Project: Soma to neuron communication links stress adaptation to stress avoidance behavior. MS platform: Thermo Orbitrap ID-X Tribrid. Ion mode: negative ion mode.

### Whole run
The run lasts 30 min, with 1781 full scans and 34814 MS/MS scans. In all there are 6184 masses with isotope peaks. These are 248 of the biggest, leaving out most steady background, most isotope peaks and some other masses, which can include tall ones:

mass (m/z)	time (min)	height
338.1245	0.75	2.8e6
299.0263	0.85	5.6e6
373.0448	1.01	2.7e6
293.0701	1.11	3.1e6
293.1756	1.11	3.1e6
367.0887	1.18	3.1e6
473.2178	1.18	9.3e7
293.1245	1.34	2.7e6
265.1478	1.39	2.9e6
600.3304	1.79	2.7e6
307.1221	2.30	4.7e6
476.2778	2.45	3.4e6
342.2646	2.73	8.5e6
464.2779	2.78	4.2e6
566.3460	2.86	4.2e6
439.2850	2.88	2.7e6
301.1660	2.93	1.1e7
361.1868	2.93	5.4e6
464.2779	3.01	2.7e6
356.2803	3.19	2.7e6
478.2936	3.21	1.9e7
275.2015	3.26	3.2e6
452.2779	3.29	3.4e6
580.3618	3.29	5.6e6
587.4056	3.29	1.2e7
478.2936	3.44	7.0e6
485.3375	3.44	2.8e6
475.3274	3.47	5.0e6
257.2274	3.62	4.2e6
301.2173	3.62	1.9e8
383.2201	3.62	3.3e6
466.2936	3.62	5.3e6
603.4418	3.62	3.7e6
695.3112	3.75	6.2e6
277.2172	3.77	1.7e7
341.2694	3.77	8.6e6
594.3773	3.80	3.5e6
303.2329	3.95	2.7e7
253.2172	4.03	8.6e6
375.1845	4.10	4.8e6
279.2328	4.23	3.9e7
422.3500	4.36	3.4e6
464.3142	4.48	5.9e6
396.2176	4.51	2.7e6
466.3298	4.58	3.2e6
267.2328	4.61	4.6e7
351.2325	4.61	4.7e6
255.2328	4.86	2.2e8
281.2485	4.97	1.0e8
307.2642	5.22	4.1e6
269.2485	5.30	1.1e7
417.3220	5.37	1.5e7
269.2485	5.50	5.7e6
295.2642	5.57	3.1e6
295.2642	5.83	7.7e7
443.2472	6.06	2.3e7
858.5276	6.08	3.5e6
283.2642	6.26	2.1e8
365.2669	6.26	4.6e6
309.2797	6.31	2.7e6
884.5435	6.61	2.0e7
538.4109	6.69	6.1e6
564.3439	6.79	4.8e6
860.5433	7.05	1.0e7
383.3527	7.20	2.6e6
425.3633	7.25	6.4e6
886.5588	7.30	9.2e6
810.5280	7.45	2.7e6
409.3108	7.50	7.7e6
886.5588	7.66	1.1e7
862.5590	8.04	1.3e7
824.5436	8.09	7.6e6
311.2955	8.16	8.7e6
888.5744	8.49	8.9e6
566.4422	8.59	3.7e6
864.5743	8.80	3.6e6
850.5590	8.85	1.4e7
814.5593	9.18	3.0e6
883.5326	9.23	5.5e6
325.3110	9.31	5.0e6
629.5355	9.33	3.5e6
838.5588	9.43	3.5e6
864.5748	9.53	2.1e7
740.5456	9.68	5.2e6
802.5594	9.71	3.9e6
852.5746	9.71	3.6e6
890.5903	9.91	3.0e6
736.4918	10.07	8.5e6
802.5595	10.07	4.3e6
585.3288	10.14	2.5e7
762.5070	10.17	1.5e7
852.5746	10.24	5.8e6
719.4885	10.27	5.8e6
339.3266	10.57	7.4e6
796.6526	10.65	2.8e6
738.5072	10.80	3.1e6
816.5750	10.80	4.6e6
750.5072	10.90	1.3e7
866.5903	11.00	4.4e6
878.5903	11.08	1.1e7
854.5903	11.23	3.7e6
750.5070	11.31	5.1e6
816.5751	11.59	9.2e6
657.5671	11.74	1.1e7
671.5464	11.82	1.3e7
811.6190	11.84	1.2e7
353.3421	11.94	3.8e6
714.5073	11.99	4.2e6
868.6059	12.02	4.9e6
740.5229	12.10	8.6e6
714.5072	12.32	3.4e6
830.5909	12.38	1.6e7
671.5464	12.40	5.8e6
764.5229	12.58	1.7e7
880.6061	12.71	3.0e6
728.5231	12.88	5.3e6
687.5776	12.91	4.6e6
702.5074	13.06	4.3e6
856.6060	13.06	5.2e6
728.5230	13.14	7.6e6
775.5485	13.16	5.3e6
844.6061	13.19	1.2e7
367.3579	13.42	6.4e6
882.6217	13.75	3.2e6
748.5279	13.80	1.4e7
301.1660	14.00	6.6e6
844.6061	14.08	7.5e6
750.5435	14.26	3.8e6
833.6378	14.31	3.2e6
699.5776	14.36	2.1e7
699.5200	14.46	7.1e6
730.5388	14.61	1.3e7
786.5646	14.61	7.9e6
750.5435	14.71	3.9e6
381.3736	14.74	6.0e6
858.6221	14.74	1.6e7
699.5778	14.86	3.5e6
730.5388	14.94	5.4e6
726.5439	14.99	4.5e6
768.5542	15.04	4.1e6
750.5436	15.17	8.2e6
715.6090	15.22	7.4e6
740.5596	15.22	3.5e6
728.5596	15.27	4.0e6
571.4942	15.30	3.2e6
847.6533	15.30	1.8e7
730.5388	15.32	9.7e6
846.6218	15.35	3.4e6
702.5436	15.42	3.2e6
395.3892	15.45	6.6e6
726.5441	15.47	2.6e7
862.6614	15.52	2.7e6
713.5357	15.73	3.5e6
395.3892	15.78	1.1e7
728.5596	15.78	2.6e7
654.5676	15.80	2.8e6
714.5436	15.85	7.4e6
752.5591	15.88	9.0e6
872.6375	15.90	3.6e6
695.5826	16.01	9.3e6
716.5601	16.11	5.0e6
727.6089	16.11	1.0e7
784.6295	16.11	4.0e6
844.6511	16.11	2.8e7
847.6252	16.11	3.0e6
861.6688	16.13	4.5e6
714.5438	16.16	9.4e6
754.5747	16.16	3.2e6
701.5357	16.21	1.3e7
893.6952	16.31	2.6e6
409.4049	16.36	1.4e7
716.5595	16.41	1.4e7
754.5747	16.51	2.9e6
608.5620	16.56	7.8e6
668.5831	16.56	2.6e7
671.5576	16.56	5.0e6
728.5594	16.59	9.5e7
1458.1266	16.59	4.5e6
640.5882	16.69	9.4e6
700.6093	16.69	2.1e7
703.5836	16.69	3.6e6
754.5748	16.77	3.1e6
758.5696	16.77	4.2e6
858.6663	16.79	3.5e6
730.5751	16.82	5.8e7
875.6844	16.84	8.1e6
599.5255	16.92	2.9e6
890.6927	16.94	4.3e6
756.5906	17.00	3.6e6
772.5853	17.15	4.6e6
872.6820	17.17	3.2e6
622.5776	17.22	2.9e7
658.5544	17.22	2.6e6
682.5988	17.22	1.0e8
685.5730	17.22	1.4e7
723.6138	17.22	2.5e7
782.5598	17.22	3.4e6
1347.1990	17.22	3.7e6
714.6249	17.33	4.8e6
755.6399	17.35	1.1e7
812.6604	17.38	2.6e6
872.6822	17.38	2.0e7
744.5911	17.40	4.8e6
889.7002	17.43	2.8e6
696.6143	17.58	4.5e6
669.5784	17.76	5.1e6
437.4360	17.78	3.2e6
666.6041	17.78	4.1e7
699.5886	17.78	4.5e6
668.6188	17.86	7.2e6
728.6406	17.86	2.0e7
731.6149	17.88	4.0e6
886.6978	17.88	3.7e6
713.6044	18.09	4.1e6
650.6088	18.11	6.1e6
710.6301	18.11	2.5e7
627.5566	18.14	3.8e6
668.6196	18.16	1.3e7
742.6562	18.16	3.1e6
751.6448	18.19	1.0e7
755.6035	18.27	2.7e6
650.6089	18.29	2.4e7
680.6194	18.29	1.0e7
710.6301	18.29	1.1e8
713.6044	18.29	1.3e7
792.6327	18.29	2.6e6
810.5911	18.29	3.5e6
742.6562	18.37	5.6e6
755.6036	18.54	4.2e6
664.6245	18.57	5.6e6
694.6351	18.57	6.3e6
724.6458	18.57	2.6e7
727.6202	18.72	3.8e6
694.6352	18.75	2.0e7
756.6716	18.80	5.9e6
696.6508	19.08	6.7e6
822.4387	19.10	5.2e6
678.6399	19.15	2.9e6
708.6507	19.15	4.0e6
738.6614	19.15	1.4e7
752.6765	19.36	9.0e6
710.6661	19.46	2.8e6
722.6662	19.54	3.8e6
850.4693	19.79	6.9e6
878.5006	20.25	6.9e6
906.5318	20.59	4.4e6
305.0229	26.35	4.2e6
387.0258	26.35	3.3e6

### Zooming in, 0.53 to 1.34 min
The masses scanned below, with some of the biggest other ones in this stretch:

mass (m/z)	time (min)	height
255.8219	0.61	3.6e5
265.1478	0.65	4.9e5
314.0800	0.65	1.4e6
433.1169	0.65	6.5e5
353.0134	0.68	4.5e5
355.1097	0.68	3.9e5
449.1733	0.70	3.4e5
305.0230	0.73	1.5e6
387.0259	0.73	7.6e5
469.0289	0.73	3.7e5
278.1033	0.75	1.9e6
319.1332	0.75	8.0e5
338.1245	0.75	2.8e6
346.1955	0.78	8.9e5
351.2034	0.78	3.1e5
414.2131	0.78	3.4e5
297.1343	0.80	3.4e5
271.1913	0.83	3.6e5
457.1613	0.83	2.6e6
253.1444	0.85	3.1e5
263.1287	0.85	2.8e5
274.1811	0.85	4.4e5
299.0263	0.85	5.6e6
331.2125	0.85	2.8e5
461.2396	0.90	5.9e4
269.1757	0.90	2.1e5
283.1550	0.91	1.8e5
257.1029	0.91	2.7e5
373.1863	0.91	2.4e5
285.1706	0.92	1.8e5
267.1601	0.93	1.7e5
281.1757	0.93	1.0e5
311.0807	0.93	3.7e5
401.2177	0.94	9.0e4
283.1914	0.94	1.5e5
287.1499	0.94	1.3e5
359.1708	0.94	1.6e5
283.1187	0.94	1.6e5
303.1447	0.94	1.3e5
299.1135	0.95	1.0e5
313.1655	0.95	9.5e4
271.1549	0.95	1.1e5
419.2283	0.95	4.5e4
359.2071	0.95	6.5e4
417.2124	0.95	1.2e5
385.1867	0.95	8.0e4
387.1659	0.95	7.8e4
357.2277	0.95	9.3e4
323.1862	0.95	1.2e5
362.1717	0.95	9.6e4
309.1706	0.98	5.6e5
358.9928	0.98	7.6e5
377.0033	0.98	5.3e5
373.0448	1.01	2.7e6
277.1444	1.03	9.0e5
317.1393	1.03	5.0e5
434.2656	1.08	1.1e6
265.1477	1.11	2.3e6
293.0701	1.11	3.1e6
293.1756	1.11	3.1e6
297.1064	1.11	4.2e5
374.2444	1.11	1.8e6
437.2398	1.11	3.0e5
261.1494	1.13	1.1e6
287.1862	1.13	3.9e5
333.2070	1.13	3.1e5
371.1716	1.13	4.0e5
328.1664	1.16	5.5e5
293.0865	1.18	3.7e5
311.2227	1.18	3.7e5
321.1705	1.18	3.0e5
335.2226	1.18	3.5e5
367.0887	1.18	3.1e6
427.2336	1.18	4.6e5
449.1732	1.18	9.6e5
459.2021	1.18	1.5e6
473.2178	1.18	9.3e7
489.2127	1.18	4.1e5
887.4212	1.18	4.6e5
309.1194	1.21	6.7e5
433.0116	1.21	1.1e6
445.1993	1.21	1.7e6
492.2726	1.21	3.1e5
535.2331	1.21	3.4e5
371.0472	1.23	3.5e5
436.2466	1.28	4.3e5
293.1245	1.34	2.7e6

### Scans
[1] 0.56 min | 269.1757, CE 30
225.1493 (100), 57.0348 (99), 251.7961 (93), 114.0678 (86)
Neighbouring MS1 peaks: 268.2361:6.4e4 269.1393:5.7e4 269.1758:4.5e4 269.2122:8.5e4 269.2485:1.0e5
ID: The ion is C15H25O4-. (p = 0.95).
Peak assignments: 57.0348 C3H5O-; 225.1493 C13H21O3- (loss of C2H4O)

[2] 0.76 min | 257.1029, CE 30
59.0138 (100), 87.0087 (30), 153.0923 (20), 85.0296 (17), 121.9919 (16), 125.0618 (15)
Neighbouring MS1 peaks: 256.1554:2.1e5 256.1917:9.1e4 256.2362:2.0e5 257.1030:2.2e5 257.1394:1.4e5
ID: The ion is C12H17O6-. (p = 0.98).
Peak assignments: 59.0138 C2H3O2- (loss of C10H14O4); 85.0296 C4H5O2- (loss of C8H12O4); 87.0087 C3H3O3- (loss of C9H14O3); 153.0923 C9H13O2- (loss of C3H4O4)

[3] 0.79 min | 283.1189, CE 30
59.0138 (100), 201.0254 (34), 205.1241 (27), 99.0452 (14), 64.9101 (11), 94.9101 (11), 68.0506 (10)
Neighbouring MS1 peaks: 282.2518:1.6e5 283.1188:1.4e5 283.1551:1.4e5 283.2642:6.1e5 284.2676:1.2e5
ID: Best ion formula, uncertain: C14H19O6-. A better scan would help confirm this. (p = 0.89) The spectrum may be mixed.
Peak assignments: 59.0138 C2H3O2-; 99.0452 C5H7O2- (loss of C9H12O4); 205.1241 C13H17O2- (loss of CH2O4)

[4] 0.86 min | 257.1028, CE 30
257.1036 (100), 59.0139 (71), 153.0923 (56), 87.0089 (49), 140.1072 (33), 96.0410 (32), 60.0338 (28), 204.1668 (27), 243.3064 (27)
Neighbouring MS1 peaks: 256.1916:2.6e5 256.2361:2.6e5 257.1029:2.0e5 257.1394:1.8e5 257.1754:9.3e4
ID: Best ion formula, uncertain: C12H17O6-. (p = 0.68) The spectrum may be mixed.
Peak assignments: 59.0139 C2H3O2- (loss of C10H14O4); 87.0089 C3H3O3- (loss of C9H14O3); 153.0923 C9H13O2- (loss of C3H4O4); 257.1036 C12H17O6- (precursor)
Structure candidates for C12H18O6 [M-H]-, most likely first: 3,5-diacetyloxy-4-methylcyclohexane-1-carboxylic acid, CC(=O)OC1CC(C(=O)O)CC(OC(C)=O)C1C (0.07); 2-(2-acetyloxyethyl)cyclohexane-1,4-dicarboxylic acid, CC(=O)OCCC1CC(C(=O)O)CCC1C(=O)O (0.04); something else (0.89)

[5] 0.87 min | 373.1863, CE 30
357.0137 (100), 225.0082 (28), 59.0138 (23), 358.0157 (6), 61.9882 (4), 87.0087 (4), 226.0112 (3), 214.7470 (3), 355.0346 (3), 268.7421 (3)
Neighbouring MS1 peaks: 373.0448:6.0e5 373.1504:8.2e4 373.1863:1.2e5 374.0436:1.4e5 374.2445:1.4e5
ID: The ion is C18H29O8-. Another ion of the same compound would help confirm this. Some main peaks are unassigned, so the spectrum may be mixed. The spectrum may be mixed.

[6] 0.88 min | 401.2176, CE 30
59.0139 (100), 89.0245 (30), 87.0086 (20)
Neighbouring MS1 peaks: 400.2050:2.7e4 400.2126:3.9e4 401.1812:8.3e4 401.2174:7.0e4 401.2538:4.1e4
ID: The ion is C20H33O8-. (p = 1.00) The spectrum may be mixed.
Peak assignments: 59.0139 C2H3O2-; 87.0086 C3H3O3-; 89.0245 C3H5O3-

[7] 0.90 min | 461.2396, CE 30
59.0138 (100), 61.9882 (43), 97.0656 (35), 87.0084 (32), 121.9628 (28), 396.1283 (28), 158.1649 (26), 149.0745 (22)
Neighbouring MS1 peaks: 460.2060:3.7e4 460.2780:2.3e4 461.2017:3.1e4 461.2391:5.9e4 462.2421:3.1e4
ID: Best ion formula, uncertain: C22H37O10-. A better scan would help confirm this. (p = 0.88).
Peak assignments: 59.0138 C2H3O2-; 87.0084 C3H3O3-; 97.0656 C6H9O-

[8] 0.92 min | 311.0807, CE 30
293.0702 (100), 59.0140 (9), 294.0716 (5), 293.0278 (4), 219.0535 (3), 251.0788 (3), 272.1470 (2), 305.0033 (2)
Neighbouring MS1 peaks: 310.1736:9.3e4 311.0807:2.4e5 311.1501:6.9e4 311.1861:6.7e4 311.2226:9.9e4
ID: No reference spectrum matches. Formula: undetermined. Precursor loses H2O to 293.0702. The spectrum may be mixed.

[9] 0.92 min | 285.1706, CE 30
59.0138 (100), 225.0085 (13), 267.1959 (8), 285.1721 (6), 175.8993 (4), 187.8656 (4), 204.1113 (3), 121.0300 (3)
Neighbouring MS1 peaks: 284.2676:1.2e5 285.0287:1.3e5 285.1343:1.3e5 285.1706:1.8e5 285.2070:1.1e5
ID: Best ion formula, uncertain: C15H25O5-. (p = 0.57) The spectrum may be mixed.
Peak assignments: 59.0138 C2H3O2-; 285.1721 C15H25O5- (precursor)

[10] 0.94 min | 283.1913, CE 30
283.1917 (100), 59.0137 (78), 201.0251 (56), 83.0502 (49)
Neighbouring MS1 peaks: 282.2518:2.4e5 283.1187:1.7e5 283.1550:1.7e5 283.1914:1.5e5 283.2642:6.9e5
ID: The ion is C16H27O4-. A better scan would help confirm this. (p = 0.94) The spectrum may be mixed.
Peak assignments: 59.0137 C2H3O2-; 83.0502 C5H7O-; 283.1917 C16H27O4- (precursor)

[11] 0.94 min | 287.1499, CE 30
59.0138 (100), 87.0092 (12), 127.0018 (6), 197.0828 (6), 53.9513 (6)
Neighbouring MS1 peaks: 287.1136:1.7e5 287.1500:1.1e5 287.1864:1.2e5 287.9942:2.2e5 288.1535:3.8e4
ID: Likely formula C14H24O6 ([M-H]-, ion C14H23O6-). (p = 0.78) The spectrum may be mixed.
Peak assignments: 59.0138 C2H3O2-; 87.0092 C3H3O3-; 197.0828 C10H13O4- (loss of C4H10O2)

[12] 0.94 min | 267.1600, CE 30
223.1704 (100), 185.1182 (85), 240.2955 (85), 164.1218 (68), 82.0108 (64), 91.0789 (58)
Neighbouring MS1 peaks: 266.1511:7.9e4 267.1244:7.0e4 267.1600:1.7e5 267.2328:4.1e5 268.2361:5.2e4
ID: Best ion formula, uncertain: C15H23O4-. A better scan would help confirm this. The spectrum may be mixed.

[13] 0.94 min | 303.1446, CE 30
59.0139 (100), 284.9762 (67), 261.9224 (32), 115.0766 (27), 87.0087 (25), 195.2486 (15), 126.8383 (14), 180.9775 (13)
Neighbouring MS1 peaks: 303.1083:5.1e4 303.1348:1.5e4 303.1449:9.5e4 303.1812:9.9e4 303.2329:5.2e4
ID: Best ion formula, uncertain: C14H23O7-. A better scan would help confirm this. (p = 0.79) The spectrum may be mixed.
Peak assignments: 59.0139 C2H3O2-; 87.0087 C3H3O3-; 115.0766 C6H11O2- (loss of C8H12O5)

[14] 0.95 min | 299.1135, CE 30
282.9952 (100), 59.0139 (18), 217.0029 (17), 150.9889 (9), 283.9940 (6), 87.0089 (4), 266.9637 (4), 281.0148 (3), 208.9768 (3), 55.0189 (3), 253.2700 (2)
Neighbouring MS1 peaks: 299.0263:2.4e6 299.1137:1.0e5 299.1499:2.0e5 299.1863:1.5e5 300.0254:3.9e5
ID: Best ion formula, uncertain: C14H19O7-. Another ion of the same compound would help confirm this. The spectrum may be mixed.

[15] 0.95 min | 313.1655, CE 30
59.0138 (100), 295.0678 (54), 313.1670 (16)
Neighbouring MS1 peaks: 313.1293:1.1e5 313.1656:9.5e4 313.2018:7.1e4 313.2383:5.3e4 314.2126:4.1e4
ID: Best ion formula, uncertain: C16H25O6-. A better scan would help confirm this. (p = 0.83) The spectrum may be mixed.
Peak assignments: 59.0138 C2H3O2-; 313.1670 C16H25O6- (precursor)

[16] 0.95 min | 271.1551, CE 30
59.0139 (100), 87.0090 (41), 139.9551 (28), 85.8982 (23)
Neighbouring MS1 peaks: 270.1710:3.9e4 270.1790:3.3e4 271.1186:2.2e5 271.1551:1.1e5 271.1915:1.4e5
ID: Best ion formula, uncertain: C14H23O5-. (p = 0.65) The spectrum may be mixed.
Peak assignments: 59.0139 C2H3O2-; 87.0090 C3H3O3- (loss of C11H20O2)

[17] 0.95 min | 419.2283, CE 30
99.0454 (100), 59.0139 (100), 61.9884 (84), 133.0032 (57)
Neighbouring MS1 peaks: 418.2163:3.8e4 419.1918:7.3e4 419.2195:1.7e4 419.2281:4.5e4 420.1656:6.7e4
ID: Best ion formula, uncertain: C20H35O9-. A better scan would help confirm this. (p = 0.72) The spectrum may be mixed.
Peak assignments: 59.0139 C2H3O2-; 99.0454 C5H7O2-

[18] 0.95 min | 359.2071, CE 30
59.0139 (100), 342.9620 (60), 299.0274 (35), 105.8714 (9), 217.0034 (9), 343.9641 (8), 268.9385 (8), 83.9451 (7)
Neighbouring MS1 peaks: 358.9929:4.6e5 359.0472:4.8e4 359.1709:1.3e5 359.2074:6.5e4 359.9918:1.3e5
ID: Best ion formula, uncertain: C18H31O7-. A better scan would help confirm this. (p = 0.84) The spectrum may be mixed.
Peak assignments: 59.0139 C2H3O2-

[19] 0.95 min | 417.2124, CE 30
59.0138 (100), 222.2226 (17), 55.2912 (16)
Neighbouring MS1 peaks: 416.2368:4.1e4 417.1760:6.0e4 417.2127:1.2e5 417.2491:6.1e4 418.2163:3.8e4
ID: The ion is C20H33O9-. A better scan would help confirm this. (p = 0.95) The spectrum may be mixed.
Peak assignments: 59.0138 C2H3O2-

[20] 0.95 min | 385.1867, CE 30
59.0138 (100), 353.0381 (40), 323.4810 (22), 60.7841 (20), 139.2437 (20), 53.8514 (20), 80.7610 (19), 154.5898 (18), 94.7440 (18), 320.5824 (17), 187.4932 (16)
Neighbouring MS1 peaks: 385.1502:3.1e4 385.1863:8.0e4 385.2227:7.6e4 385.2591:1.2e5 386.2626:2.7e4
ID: Best ion formula, uncertain: C19H29O8-. Another ion of the same compound would help confirm this. Some main peaks are unassigned, so the spectrum may be mixed. The spectrum may be mixed.

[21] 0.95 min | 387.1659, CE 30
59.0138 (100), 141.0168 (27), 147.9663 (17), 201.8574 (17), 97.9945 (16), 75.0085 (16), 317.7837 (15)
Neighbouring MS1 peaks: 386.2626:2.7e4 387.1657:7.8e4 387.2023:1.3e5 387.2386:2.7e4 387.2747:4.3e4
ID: Best ion formula, uncertain: C18H27O9-. A better scan would help confirm this. (p = 0.88) The spectrum may be mixed.
Peak assignments: 59.0138 C2H3O2-; 75.0085 C2H3O3-

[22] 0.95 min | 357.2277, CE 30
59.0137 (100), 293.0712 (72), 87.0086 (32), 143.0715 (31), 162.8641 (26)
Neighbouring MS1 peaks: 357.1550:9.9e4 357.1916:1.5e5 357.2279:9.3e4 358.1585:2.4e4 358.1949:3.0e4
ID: Best ion formula, uncertain: C19H33O6-. (p = 0.53) The spectrum may be mixed.
Peak assignments: 59.0137 C2H3O2-; 87.0086 C3H3O3-; 143.0715 C7H11O3-

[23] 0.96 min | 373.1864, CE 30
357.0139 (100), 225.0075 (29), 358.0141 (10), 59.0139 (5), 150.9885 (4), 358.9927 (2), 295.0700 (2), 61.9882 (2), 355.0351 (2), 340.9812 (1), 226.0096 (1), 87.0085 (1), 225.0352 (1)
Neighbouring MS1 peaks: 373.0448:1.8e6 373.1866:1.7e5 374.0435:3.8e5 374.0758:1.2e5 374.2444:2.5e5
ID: Best ion formula, uncertain: C18H29O8-. Another ion of the same compound would help confirm this. Some main peaks are unassigned, so the spectrum may be mixed. The spectrum may be mixed.

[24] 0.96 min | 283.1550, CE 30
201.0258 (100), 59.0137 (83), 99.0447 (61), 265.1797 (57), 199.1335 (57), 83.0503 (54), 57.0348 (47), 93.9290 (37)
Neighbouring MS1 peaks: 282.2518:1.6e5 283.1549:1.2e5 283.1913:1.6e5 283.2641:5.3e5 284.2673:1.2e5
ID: Best ion formula, uncertain: C15H23O5-. A better scan would help confirm this. (p = 0.83) The spectrum may be mixed.
Peak assignments: 57.0348 C3H5O-; 59.0137 C2H3O2-; 83.0503 C5H7O-; 99.0447 C5H7O2- (loss of C10H16O3); 199.1335 C11H19O3- (loss of C4H4O2)

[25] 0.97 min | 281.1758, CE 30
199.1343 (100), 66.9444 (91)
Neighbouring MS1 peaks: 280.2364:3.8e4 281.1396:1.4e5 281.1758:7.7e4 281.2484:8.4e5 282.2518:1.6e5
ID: Best ion formula, uncertain: C16H25O4-. A better scan would help confirm this. (p = 0.84) The spectrum may be mixed.
Peak assignments: 199.1343 C11H19O3- (loss of C5H6O)

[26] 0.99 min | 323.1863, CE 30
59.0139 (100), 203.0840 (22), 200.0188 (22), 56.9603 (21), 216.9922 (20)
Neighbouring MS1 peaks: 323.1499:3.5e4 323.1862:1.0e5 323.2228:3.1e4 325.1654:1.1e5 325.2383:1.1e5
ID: Best ion formula, uncertain: C18H27O5-. (p = 0.67).
Peak assignments: 59.0139 C2H3O2-

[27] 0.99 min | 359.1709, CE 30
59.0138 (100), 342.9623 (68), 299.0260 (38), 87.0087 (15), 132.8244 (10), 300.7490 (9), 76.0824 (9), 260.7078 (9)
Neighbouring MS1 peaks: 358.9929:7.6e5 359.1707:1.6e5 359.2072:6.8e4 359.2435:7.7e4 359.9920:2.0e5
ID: The ion is C17H27O8-. A better scan would help confirm this. (p = 0.97) The spectrum may be mixed.
Peak assignments: 59.0138 C2H3O2-; 87.0087 C3H3O3-

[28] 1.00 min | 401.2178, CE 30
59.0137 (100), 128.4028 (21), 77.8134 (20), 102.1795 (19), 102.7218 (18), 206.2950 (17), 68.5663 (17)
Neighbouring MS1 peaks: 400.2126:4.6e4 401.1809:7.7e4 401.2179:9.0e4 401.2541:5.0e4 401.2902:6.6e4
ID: The ion is C20H33O8-. A better scan would help confirm this. Some main peaks are unassigned, so the spectrum may be mixed. The spectrum may be mixed.

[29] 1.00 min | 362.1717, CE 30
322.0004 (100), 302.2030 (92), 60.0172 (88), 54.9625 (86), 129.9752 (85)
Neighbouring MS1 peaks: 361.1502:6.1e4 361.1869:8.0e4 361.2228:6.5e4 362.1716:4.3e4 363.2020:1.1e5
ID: Best ion formula, uncertain: C18H24N3O5-. A better scan would help confirm this. Some main peaks are unassigned, so the spectrum may be mixed.

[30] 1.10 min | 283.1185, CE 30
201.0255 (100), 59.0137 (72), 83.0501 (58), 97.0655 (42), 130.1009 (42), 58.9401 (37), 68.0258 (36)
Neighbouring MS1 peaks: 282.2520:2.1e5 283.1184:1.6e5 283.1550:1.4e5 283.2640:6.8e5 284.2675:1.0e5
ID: Best ion formula, uncertain: C14H19O6-. A better scan would help confirm this. (p = 0.83) The spectrum may be mixed.
Peak assignments: 59.0137 C2H3O2-; 83.0501 C5H7O-; 97.0655 C6H9O- (loss of C8H10O5)

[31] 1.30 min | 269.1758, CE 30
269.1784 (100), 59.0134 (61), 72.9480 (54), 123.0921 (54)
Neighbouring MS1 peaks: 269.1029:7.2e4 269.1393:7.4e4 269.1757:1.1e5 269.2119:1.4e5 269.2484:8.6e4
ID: Best ion formula, uncertain: C15H25O4-. The spectrum may be mixed.

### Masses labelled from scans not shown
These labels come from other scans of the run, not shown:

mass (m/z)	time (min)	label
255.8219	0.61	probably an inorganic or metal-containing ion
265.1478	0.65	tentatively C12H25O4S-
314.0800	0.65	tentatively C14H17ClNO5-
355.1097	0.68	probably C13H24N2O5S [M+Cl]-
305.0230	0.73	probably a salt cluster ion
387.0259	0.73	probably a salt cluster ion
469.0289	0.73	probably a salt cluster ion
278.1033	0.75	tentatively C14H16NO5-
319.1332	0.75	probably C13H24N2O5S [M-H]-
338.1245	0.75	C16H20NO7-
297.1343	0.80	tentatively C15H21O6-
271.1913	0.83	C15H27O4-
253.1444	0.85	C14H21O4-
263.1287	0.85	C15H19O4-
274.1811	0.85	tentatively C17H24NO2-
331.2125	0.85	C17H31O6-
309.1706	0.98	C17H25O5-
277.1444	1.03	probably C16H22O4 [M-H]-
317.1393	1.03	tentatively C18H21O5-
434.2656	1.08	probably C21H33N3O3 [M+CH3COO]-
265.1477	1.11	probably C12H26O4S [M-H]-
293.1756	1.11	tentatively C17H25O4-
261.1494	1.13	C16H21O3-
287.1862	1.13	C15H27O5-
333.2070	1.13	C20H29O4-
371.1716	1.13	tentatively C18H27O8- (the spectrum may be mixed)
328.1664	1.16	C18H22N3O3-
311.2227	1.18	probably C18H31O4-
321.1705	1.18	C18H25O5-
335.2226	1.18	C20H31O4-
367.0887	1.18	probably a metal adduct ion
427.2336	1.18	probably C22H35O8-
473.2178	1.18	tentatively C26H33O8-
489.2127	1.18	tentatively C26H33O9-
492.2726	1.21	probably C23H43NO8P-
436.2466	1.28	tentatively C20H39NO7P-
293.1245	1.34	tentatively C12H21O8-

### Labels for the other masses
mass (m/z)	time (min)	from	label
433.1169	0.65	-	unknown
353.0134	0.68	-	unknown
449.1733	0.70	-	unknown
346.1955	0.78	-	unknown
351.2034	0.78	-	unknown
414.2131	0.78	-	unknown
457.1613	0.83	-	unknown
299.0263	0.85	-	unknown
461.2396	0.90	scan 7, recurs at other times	tentatively C22H37O10- (perhaps background, or a peak's tail)
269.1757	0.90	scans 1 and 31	C15H25O4-
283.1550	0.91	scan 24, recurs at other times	tentatively C15H23O5- (the spectrum may be mixed) (perhaps background, or a peak's tail)
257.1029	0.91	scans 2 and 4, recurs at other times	C12H17O6- (perhaps background, or a peak's tail)
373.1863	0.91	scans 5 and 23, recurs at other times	probably C18H29O8- (the spectrum may be mixed) (perhaps background, or a peak's tail)
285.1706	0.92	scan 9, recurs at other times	tentatively C15H25O5- (the spectrum may be mixed) (perhaps background, or a peak's tail)
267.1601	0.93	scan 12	tentatively C15H23O4- (the spectrum may be mixed)
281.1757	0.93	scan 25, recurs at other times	tentatively C16H25O4- (the spectrum may be mixed) (perhaps background, or a peak's tail)
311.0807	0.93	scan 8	unknown
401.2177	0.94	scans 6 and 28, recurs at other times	C20H33O8- (the spectrum may be mixed) (perhaps background, or a peak's tail)
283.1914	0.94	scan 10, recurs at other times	probably C16H27O4- (the spectrum may be mixed) (perhaps background, or a peak's tail)
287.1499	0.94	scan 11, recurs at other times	probably C14H24O6 [M-H]- (the spectrum may be mixed) (perhaps background, or a peak's tail)
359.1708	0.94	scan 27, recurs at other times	probably C17H27O8- (the spectrum may be mixed) (perhaps background, or a peak's tail)
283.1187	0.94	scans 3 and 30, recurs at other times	tentatively C14H19O6- (the spectrum may be mixed) (perhaps background, or a peak's tail)
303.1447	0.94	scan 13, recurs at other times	tentatively C14H23O7- (the spectrum may be mixed) (perhaps background, or a peak's tail)
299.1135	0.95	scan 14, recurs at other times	tentatively C14H19O7- (the spectrum may be mixed) (perhaps background, or a peak's tail)
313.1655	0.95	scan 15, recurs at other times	tentatively C16H25O6- (the spectrum may be mixed) (perhaps background, or a peak's tail)
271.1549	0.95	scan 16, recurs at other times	tentatively C14H23O5- (the spectrum may be mixed) (perhaps background, or a peak's tail)
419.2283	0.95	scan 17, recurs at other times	tentatively C20H35O9- (the spectrum may be mixed) (perhaps background, or a peak's tail)
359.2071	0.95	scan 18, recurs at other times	tentatively C18H31O7- (the spectrum may be mixed) (perhaps background, or a peak's tail)
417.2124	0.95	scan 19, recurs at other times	probably C20H33O9- (the spectrum may be mixed) (perhaps background, or a peak's tail)
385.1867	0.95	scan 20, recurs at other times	tentatively C19H29O8- (the spectrum may be mixed) (perhaps background, or a peak's tail)
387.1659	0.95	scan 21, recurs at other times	tentatively C18H27O9- (the spectrum may be mixed) (perhaps background, or a peak's tail)
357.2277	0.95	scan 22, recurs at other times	tentatively C19H33O6- (the spectrum may be mixed) (perhaps background, or a peak's tail)
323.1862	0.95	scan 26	tentatively C18H27O5-
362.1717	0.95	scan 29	tentatively C18H24N3O5- (the spectrum may be mixed)
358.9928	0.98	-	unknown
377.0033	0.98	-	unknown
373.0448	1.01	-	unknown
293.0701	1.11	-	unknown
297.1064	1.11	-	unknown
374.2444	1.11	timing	probably [M-H]- of the molecule that gives 434.2656 (C21H33N3O3)
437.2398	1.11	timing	probably [M+NO3]- of the molecule that gives 434.2656 (C21H33N3O3)
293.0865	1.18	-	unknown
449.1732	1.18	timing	probably [M+Cl]- of the molecule that gives 473.2178 (tentatively C24H30O6)
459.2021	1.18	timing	probably [M+HCOO]- of the molecule that gives 473.2178 (tentatively C24H30O6)
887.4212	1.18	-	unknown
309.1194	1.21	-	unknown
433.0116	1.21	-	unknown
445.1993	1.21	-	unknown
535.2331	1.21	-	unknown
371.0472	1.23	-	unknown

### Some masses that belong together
- At 1.08 min, 3 masses probably come from one molecule, C21H33N3O3: 434.2656 [M+CH3COO]-, 374.2444 [M-H]- and 437.2398 [M+NO3]-.
- At 1.18 min, 3 masses probably come from one molecule, C24H30O6: 473.2178 [M+CH3COO]-, 459.2021 [M+HCOO]- and 449.1732 [M+Cl]-.